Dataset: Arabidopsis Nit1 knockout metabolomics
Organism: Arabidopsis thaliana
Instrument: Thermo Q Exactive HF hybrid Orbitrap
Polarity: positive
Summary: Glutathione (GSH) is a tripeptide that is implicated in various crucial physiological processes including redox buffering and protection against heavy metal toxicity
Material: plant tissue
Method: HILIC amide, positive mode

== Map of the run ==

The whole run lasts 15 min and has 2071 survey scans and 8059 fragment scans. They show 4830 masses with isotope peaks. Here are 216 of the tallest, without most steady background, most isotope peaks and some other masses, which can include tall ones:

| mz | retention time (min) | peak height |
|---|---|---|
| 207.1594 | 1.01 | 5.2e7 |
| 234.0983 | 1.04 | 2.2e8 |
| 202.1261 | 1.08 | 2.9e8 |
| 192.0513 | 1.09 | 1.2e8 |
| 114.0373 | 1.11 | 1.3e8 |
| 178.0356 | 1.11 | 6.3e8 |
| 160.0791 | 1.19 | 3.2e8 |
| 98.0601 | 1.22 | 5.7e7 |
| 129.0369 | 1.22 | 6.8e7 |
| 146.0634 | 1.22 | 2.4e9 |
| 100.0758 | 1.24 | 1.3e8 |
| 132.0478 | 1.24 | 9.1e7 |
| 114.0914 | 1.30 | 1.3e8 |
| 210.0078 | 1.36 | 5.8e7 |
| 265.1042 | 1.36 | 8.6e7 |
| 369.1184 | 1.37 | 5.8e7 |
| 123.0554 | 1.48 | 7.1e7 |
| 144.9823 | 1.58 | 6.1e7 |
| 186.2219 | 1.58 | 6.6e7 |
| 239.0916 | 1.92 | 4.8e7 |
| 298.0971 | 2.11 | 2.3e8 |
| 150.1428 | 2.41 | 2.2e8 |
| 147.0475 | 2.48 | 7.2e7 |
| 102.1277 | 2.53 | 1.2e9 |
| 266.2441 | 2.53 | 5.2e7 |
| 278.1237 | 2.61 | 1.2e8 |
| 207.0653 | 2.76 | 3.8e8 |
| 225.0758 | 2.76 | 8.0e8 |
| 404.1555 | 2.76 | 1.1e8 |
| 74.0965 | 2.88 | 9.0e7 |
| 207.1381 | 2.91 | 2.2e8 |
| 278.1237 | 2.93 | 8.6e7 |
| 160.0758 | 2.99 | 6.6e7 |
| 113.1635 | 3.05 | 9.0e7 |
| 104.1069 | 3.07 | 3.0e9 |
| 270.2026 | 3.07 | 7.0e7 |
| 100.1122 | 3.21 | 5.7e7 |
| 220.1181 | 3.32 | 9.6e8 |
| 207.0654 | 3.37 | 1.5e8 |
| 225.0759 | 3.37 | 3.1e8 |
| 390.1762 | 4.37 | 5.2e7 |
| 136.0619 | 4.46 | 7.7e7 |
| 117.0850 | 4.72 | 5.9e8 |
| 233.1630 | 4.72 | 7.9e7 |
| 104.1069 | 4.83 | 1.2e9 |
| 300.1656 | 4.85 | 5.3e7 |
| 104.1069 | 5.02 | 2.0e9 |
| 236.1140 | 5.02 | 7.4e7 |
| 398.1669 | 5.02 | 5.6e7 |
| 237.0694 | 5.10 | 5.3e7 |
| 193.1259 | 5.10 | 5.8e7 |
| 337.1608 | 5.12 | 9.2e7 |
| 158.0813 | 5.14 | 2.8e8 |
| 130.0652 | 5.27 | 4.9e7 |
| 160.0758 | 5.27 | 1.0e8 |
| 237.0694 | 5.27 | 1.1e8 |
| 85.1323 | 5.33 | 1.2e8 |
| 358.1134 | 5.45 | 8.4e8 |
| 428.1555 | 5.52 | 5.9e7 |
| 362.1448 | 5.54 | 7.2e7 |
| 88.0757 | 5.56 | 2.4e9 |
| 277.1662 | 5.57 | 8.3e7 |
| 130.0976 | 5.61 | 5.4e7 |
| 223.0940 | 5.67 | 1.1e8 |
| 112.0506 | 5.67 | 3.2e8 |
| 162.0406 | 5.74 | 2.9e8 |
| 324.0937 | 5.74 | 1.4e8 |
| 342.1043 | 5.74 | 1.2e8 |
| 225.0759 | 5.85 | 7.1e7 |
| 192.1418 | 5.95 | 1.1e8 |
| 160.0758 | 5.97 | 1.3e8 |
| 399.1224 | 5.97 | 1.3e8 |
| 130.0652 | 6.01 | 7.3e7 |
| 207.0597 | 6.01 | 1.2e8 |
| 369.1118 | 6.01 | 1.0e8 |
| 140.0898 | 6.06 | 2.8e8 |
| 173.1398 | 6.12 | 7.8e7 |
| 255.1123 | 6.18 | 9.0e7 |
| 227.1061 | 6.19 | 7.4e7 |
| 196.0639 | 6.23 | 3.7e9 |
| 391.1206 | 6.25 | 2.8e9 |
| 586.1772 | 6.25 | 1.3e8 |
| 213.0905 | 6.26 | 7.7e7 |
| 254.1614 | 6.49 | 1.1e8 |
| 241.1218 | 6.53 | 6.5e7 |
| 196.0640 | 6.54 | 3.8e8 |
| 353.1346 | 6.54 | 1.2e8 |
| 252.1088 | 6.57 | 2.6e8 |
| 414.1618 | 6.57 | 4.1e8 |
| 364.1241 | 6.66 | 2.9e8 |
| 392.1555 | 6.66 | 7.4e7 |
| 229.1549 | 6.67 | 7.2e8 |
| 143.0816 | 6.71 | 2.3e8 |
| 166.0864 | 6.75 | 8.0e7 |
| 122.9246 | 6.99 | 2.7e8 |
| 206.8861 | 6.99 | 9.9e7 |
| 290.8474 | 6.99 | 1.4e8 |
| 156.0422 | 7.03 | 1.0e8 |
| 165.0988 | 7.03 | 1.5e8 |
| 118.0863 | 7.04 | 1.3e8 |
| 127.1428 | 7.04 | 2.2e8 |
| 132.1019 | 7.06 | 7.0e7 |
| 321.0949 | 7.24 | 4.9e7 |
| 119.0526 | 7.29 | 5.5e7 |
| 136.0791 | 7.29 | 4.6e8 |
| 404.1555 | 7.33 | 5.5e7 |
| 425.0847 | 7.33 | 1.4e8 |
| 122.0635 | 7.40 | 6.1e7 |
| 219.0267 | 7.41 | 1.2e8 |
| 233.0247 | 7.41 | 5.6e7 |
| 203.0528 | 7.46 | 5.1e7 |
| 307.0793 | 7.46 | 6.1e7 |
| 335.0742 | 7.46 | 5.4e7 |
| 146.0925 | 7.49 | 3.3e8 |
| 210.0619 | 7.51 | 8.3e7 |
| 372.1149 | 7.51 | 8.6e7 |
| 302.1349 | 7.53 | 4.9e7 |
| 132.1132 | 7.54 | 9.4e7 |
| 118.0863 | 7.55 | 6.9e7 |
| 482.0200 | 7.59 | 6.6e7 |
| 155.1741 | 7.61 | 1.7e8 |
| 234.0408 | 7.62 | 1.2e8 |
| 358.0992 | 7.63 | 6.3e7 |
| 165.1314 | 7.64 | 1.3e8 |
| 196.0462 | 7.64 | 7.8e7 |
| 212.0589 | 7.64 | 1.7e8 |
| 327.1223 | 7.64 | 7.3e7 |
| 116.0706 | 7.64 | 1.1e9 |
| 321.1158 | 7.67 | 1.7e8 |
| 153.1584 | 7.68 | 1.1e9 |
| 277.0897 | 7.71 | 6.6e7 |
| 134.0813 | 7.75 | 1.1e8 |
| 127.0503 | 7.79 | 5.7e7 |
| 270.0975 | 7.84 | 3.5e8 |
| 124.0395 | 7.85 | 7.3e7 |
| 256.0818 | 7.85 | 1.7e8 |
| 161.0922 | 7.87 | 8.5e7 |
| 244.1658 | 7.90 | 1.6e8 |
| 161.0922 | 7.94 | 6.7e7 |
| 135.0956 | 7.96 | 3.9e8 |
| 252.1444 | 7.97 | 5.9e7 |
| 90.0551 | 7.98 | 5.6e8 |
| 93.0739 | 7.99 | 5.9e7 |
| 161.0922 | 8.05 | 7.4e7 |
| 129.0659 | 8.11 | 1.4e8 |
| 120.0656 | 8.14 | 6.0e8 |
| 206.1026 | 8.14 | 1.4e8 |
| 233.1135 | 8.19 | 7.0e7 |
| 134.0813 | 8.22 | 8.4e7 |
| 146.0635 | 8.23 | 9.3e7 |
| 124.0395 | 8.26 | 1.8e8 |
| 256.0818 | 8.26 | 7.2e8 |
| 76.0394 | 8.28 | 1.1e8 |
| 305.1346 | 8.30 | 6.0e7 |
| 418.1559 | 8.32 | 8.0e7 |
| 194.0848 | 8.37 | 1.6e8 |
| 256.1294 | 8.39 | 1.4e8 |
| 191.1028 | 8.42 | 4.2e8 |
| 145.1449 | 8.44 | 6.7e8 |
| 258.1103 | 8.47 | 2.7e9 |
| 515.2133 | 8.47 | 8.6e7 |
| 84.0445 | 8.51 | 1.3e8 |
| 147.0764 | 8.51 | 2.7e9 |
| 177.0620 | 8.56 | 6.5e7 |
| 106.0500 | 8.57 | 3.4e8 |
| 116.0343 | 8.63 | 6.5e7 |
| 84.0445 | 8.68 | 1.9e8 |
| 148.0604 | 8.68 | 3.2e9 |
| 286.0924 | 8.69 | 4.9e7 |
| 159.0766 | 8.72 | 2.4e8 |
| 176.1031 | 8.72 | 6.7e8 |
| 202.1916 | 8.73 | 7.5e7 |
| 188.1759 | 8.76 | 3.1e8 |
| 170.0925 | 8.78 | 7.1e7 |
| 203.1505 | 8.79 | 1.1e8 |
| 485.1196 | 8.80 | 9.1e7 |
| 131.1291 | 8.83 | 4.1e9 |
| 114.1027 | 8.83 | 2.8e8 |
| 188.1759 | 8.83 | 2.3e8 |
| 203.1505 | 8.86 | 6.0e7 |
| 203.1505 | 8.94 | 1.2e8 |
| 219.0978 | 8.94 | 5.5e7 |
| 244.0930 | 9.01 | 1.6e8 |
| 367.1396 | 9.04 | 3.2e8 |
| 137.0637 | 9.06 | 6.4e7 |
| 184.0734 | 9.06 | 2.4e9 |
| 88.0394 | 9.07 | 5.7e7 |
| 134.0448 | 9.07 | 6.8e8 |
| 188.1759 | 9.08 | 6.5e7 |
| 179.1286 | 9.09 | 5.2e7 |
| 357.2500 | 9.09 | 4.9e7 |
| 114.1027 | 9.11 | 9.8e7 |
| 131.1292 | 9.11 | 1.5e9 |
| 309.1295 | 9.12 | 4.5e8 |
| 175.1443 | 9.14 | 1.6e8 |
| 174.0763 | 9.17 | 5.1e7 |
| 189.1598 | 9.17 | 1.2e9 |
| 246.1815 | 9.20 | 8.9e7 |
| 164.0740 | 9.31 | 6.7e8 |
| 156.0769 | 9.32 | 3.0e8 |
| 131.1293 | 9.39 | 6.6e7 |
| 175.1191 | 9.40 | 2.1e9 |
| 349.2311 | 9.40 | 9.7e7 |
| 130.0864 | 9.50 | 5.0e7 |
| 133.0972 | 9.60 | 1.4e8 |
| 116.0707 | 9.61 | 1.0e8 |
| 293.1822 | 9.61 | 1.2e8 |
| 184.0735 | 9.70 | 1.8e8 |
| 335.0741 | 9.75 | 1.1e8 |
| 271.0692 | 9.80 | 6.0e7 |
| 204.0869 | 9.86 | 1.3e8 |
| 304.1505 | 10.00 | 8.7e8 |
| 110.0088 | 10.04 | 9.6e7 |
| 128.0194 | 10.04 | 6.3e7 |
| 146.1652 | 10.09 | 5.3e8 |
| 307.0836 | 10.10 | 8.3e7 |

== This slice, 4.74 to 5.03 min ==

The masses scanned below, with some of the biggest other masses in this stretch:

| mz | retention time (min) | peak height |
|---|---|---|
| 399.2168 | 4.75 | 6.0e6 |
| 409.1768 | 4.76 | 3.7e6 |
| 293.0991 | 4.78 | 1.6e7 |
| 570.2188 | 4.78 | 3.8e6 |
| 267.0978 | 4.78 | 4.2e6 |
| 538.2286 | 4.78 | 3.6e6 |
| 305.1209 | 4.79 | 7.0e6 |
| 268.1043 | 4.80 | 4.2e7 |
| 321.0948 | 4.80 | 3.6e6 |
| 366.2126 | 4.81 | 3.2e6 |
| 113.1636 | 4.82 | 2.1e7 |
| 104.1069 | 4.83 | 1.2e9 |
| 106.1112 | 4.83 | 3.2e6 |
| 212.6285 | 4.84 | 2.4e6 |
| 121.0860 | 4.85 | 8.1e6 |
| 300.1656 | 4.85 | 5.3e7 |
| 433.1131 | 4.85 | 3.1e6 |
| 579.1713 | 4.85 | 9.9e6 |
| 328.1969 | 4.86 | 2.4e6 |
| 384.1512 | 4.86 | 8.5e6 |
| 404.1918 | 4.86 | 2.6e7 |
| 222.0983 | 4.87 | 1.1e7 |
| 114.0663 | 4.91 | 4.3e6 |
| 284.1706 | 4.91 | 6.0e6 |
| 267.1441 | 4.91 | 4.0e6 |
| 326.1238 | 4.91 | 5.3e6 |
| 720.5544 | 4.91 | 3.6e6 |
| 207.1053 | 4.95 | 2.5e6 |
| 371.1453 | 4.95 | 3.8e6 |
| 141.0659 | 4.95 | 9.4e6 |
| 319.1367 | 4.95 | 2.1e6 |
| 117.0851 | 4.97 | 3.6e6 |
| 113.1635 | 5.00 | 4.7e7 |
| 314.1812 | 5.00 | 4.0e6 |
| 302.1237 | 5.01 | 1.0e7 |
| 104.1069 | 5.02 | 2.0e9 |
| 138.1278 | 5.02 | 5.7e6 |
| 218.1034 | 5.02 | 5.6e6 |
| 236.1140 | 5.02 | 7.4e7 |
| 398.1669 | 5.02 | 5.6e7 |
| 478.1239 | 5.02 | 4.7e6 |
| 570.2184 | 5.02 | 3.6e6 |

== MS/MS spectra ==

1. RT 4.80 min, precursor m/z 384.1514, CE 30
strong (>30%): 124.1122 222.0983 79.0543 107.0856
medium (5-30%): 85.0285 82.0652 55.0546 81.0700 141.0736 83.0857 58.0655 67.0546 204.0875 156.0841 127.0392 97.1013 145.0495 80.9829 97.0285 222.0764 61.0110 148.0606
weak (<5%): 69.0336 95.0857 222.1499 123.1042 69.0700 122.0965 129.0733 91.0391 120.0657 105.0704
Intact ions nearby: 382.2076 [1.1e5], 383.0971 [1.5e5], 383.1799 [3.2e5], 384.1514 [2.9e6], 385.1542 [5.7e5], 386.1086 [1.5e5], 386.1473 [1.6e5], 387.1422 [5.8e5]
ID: [M+H]+ of C15H29NO6S2; best candidate, uncertain: CSCCCCCCCC(=NO)SC1OC(CO)C(O)C(O)C1O.
Ranked candidates for C15H29NO6S2 [M+H]+: CSCCCCCCCC(=NO)SC1OC(CO)C(O)C(O)C1O 0.50; something else 0.50
Fragment ions: 222.0983 = C9H20NOS2+ (C6H10O5 lost); 204.0875 = C9H18NS2+ (C6H12O6 lost); 156.0841 = C8H14NS+; 148.0606 = C5H10NO4+; 145.0495 = C6H9O4+; 141.0736 = C8H13S+; 127.0392 = C6H7O3+; 124.1122 = C8H14N+; 107.0856 = C8H11+; 97.1013 = C7H13+; 97.0285 = C5H5O2+; 85.0285 = C4H5O2+; 83.0857 = C6H11+; 82.0652 = C5H8N+; 81.0700 = C6H9+; 79.0543 = C6H7+; 69.0336 = C4H5O+; 67.0546 = C5H7+; 61.0110 = C2H5S+; 58.0655 = C3H8N+; 55.0546 = C4H7+

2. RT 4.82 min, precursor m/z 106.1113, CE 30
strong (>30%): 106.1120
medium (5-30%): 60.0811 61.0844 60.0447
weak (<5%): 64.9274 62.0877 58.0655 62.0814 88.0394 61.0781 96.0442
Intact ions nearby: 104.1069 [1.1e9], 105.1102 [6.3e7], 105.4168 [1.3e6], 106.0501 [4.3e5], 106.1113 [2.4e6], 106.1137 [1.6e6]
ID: Low-mass fragments fit 60.0811 C3H10N+.

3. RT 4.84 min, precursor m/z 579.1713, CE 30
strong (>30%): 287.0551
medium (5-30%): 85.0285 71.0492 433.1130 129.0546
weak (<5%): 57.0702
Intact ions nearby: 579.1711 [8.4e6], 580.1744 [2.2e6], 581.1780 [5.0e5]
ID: Level 2: Kaempferitrin | C27H30O14 | [M+H]+ | CC1OC(Oc2cc(O)c3c(=O)c(OC4OC(C)C(O)C(O)C4O)c(-c4ccc(O)cc4)oc3c2)C(O)C(O)C1O Isomers are not excluded.
Fragment ions: 433.1130 = C21H21O10+ (C6H10O4 lost); 287.0551 = C15H11O6+; 129.0546 = C6H9O3+; 85.0285 = C4H5O2+; 71.0492 = C4H7O+

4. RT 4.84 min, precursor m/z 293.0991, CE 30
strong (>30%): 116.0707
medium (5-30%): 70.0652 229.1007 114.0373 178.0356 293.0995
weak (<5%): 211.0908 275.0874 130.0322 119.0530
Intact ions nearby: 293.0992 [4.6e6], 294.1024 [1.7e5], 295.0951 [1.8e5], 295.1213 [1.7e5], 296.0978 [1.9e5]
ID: C11H21N2O3S2+; most likely C11H20N2O3S2 as [M+H]+. No structure assigned.
Fragment ions: 293.0995 = precursor; 229.1007 = C10H17N2O2S+ (CH4OS lost); 178.0356 = C6H12NOS2+ (C5H9NO2 lost); 116.0707 = C5H10NO2+ (C6H11NOS2 lost); 114.0373 = C5H8NS+ (C6H13NO3S lost); 70.0652 = C4H8N+

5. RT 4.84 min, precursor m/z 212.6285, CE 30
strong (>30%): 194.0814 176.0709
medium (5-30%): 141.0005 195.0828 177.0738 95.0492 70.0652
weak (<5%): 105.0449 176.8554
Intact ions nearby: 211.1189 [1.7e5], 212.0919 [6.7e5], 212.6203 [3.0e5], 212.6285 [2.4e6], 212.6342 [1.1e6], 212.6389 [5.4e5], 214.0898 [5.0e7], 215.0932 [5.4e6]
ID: Unknown.

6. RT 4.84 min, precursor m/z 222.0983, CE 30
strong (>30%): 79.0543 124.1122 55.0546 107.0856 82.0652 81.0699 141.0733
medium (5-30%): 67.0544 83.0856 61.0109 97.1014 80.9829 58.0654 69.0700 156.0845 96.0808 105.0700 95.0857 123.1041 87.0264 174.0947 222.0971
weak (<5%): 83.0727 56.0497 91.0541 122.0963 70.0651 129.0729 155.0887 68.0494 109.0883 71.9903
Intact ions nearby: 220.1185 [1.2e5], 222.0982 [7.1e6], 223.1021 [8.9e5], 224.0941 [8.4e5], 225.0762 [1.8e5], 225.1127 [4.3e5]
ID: Appears at about the same time as scan 1, whose fragments include this mass, so it may be a piece formed before the scan. Without that clue: Best ion formula, uncertain: C9H20NOS2+.
Ranked candidates for C9H19NOS2 [M+H]+: N-hydroxy-8-methylsulfanyloctanethioamide, CSCCCCCCCC(S)=NO (in silico) 0.12; something else 0.88
Fragment ions: 222.0971 = precursor; 174.0947 = C8H16NOS+ (CH4S lost); 156.0845 = C8H14NS+; 141.0733 = C8H13S+; 129.0729 = C7H13S+ (C2H7NOS lost); 124.1122 = C8H14N+; 122.0963 = C8H12N+; 107.0856 = C8H11+; 105.0700 = C8H9+; 97.1014 = C7H13+ (C2H7NOS2 lost); 96.0808 = C6H10N+; 95.0857 = C7H11+; 91.0541 = C7H7+; 87.0264 = C4H7S+ (C5H13NOS lost); 83.0856 = C6H11+ (C3H9NOS2 lost); 82.0652 = C5H8N+; 81.0699 = C6H9+; 80.9829 = CH5S2+ (C8H15NO lost); 79.0543 = C6H7+; 70.0651 = C4H8N+ (C5H12OS2 lost); 69.0700 = C5H9+ (C4H11NOS2 lost); 67.0544 = C5H7+; 61.0109 = C2H5S+ (C7H15NOS lost); 58.0654 = C3H8N+ (C6H12OS2 lost); 56.0497 = C3H6N+ (C6H14OS2 lost); 55.0546 = C4H7+ (C5H13NOS2 lost)

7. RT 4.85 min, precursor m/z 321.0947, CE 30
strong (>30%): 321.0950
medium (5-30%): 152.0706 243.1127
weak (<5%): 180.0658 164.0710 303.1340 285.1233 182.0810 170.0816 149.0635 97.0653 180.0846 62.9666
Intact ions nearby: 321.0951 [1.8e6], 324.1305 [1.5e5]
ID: The ion is C11H22KO8+. This ion alone may not settle the call.

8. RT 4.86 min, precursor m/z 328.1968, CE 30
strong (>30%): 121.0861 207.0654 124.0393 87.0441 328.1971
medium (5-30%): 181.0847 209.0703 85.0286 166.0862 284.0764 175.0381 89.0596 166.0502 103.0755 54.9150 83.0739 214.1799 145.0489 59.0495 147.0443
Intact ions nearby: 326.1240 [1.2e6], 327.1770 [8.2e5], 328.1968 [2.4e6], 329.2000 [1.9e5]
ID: Low-mass fragments fit 124.0393 C6H6NO2+, 121.0861 C5H13O3+, 103.0755 C5H11O2+, 89.0596 C4H9O2+, 87.0441 C4H7O2+, 85.0286 C4H5O2+, 59.0495 C3H7O+.

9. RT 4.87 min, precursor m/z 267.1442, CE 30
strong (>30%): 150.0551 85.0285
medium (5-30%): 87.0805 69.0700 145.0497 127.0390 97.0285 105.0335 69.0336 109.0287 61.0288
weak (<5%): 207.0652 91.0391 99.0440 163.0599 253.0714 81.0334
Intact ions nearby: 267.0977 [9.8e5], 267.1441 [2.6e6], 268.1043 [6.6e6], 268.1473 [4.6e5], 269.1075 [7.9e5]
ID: C11H23O7+; most likely C11H22O7 as [M+H]+. No structure assigned.
Fragment ions: 145.0497 = C6H9O4+; 127.0390 = C6H7O3+; 109.0287 = C6H5O2+; 105.0335 = C7H5O+; 97.0285 = C5H5O2+; 91.0391 = C3H7O3+ (C8H16O4 lost); 87.0805 = C5H11O+ (C6H12O6 lost); 85.0285 = C4H5O2+; 69.0700 = C5H9+ (C6H14O7 lost); 69.0336 = C4H5O+; 61.0288 = C2H5O2+

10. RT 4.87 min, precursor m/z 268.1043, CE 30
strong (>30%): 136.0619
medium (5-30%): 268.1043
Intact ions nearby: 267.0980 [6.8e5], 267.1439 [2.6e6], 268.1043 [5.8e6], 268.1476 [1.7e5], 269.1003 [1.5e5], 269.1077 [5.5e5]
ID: [M+H]+ of C10H13N5O4, probably Adenosine, Nc1ncnc2c1ncn2C1OC(CO)C(O)C1O.
Ranked candidates for C10H13N5O4 [M+H]+: Adenosine, Nc1ncnc2c1ncn2C1OC(CO)C(O)C1O 0.78; something else 0.22
Fragment ions: 268.1043 = precursor; 136.0619 = C5H6N5+ protonated adenine

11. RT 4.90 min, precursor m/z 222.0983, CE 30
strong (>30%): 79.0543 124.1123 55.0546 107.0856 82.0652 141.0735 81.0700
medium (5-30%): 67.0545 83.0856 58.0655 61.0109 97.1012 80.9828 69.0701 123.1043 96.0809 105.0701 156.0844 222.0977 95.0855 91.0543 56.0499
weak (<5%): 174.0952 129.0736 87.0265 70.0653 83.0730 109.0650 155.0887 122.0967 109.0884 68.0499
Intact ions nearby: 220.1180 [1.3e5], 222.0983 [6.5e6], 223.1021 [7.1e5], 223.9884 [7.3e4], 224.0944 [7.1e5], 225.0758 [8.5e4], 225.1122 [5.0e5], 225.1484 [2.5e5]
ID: Comes out with scan 1, which has this ion among its fragments, so it may be a piece broken off in the ion source. Without that clue: Best ion formula, uncertain: C9H20NOS2+.
Ranked candidates for C9H19NOS2 [M+H]+: N-hydroxy-8-methylsulfanyloctanethioamide, CSCCCCCCCC(S)=NO (in silico) 0.12; something else 0.88
Fragment ions: 222.0977 = precursor; 174.0952 = C8H16NOS+ (CH4S lost); 156.0844 = C8H14NS+; 155.0887 = C9H15S+; 141.0735 = C8H13S+; 129.0736 = C7H13S+ (C2H7NOS lost); 124.1123 = C8H14N+; 109.0650 = C7H9O+; 107.0856 = C8H11+; 105.0701 = C8H9+; 97.1012 = C7H13+ (C2H7NOS2 lost); 96.0809 = C6H10N+; 95.0855 = C7H11+; 91.0543 = C7H7+; 87.0265 = C4H7S+ (C5H13NOS lost); 83.0856 = C6H11+ (C3H9NOS2 lost); 82.0652 = C5H8N+; 81.0700 = C6H9+; 80.9828 = CH5S2+ (C8H15NO lost); 79.0543 = C6H7+; 70.0653 = C4H8N+ (C5H12OS2 lost); 69.0701 = C5H9+ (C4H11NOS2 lost); 67.0545 = C5H7+; 61.0109 = C2H5S+ (C7H15NOS lost); 58.0655 = C3H8N+ (C6H12OS2 lost); 56.0499 = C3H6N+ (C6H14OS2 lost); 55.0546 = C4H7+ (C5H13NOS2 lost)

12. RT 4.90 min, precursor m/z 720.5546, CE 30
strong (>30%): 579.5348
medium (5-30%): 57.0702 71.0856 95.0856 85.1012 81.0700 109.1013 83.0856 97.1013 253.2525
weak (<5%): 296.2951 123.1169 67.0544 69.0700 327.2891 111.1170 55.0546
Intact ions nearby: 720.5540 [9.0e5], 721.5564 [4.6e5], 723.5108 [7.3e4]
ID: Lipid: PE 34:0 (C39H78NO8P, [M+H]+).
Fragment ions: 579.5348 = C37H71O4+ (C2H8NO4P lost); 296.2951 = C19H38NO+; 253.2525 = C17H33O+; 123.1169 = C9H15+; 109.1013 = C8H13+; 97.1013 = C7H13+; 95.0856 = C7H11+; 85.1012 = C6H13+; 83.0856 = C6H11+; 81.0700 = C6H9+; 71.0856 = C5H11+; 67.0544 = C5H7+; 57.0702 = C4H9+

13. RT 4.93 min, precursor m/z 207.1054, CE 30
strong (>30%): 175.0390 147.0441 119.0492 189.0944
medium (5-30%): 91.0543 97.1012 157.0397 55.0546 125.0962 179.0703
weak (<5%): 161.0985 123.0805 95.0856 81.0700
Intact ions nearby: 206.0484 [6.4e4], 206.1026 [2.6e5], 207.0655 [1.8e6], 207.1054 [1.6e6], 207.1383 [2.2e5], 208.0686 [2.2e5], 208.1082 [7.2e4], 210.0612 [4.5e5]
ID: C9H19O3S+; most likely C9H18O3S as [M+H]+. No structure assigned. Much of the strong signal is not assigned to this ion. The spectrum may be mixed.

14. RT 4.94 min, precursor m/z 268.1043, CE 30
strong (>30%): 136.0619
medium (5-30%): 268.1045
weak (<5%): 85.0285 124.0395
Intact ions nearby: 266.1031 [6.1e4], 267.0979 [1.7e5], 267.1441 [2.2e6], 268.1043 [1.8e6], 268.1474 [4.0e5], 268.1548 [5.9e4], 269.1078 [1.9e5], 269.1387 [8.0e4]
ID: [M+H]+ of C10H13N5O4, probably Adenosine, Nc1ncnc2c1ncn2C1OC(CO)C(O)C1O.
Ranked candidates for C10H13N5O4 [M+H]+: Adenosine, Nc1ncnc2c1ncn2C1OC(CO)C(O)C1O 0.81; something else 0.19
Fragment ions: 268.1045 = precursor; 136.0619 = C5H6N5+ protonated adenine

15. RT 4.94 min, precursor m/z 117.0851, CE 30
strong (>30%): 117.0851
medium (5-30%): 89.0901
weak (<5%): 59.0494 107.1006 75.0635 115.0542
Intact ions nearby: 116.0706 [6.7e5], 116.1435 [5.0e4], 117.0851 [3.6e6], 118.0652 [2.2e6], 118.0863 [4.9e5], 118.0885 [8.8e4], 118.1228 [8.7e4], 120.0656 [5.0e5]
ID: Losses from the precursor: CO to 89.0901.

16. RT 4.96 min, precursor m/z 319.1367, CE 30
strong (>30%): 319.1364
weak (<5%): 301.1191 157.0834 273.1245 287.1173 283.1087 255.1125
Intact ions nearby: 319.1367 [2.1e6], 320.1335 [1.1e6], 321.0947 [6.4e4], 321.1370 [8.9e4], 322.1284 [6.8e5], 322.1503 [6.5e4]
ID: The ion is C12H24NaO8+. A better scan would help confirm this.

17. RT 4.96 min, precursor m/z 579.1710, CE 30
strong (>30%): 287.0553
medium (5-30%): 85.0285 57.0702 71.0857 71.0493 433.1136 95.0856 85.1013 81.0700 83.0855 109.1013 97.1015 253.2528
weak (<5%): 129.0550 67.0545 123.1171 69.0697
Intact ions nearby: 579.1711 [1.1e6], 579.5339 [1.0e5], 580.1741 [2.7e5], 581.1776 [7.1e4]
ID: Tentatively Kaempferitrin, CC1OC(Oc2cc(O)c3c(=O)c(OC4OC(C)C(O)C(O)C4O)c(-c4ccc(O)cc4)oc3c2)C(O)C(O)C1O or a related isomer (C27H30O14, [M+H]+). Class: Flavonoids.
Fragment ions: 433.1136 = C21H21O10+ (C6H10O4 lost); 287.0553 = C15H11O6+; 129.0550 = C6H9O3+; 109.1013 = C8H13+; 97.1015 = C7H13+; 95.0856 = C7H11+; 85.1013 = C6H13+; 85.0285 = C4H5O2+; 83.0855 = C6H11+; 81.0700 = C6H9+; 71.0857 = C5H11+; 71.0493 = C4H7O+; 67.0545 = C5H7+; 57.0702 = C4H9+

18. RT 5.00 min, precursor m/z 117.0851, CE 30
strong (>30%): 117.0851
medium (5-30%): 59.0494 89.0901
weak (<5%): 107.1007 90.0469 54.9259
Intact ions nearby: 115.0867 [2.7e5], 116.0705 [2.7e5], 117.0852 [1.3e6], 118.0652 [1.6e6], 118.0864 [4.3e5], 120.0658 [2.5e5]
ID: Losses from the precursor: CO to 89.0901.

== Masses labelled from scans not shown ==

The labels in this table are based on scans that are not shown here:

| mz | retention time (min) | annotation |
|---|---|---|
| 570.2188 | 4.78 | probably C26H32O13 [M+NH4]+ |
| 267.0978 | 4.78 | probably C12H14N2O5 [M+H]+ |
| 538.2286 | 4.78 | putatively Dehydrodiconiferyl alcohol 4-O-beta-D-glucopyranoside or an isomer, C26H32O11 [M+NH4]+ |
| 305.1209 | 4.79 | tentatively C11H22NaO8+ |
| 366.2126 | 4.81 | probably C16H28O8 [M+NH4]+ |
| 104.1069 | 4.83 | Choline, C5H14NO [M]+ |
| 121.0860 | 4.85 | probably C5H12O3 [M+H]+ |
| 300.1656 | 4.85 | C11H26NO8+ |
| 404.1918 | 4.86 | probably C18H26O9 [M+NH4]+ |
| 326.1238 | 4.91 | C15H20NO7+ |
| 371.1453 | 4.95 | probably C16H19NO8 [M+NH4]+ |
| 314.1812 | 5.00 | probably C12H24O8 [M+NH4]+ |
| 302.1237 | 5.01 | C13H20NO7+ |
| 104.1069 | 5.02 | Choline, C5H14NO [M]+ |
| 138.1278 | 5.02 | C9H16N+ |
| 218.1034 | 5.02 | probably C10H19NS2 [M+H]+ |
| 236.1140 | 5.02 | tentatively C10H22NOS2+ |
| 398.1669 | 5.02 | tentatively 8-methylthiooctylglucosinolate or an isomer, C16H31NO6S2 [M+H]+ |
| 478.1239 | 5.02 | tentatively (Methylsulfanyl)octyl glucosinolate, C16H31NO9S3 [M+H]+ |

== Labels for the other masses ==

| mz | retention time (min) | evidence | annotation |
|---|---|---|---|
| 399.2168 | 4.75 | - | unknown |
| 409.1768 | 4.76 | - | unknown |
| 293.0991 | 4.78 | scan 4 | probably C11H20N2O3S2 [M+H]+ |
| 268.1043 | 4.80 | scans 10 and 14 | likely Adenosine, C10H13N5O4 [M+H]+ |
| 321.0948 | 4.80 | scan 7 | probably C11H22KO8+ |
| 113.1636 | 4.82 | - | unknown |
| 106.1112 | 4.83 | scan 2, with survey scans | probably an isotope peak of 104.1069 |
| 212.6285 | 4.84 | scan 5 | unknown |
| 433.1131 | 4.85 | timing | probably an in-source fragment of the molecule that gives 579.1713 (putatively Kaempferitrin or an isomer) |
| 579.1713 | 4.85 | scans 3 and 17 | putatively Kaempferitrin or an isomer, C27H30O14 [M+H]+ |
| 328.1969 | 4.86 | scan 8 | unknown |
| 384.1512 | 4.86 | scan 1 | tentatively CSCCCCCCCC(=NO)SC1OC(CO)C(O)C(O)C1O, C15H29NO6S2 [M+H]+ |
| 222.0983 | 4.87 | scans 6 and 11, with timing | C9H20NOS2+, probably an in-source fragment of the molecule that gives 384.1512 (tentatively CSCCCCCCCC(=NO)SC1OC(CO)C(O)C(O)C1O) |
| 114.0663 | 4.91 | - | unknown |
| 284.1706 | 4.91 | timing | probably [M+NH4]+ of the molecule that gives 267.1441 (C11H22O7) |
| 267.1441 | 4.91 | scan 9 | probably C11H22O7 [M+H]+ |
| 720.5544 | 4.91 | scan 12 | PE 34:0, C39H78NO8P [M+H]+ |
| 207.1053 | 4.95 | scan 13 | probably C9H18O3S [M+H]+ (the spectrum may be mixed) |
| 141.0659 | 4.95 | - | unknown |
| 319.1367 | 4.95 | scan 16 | probably C12H24NaO8+ |
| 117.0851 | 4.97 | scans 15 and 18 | unknown |
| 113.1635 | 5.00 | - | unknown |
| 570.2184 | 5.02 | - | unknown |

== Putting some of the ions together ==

- At 4.85 min, 2 masses probably come from one molecule, putatively Kaempferitrin or an isomer (C27H30O14): 579.1713 [M+H]+ and 433.1131 fragment.
- At 4.86 min, 2 masses probably come from one molecule, tentatively CSCCCCCCCC(=NO)SC1OC(CO)C(O)C(O)C1O (C15H29NO6S2): 384.1512 [M+H]+ and 222.0983 fragment.
- At 4.91 min, 2 masses probably come from one molecule, C11H22O7: 267.1441 [M+H]+ and 284.1706 [M+NH4]+.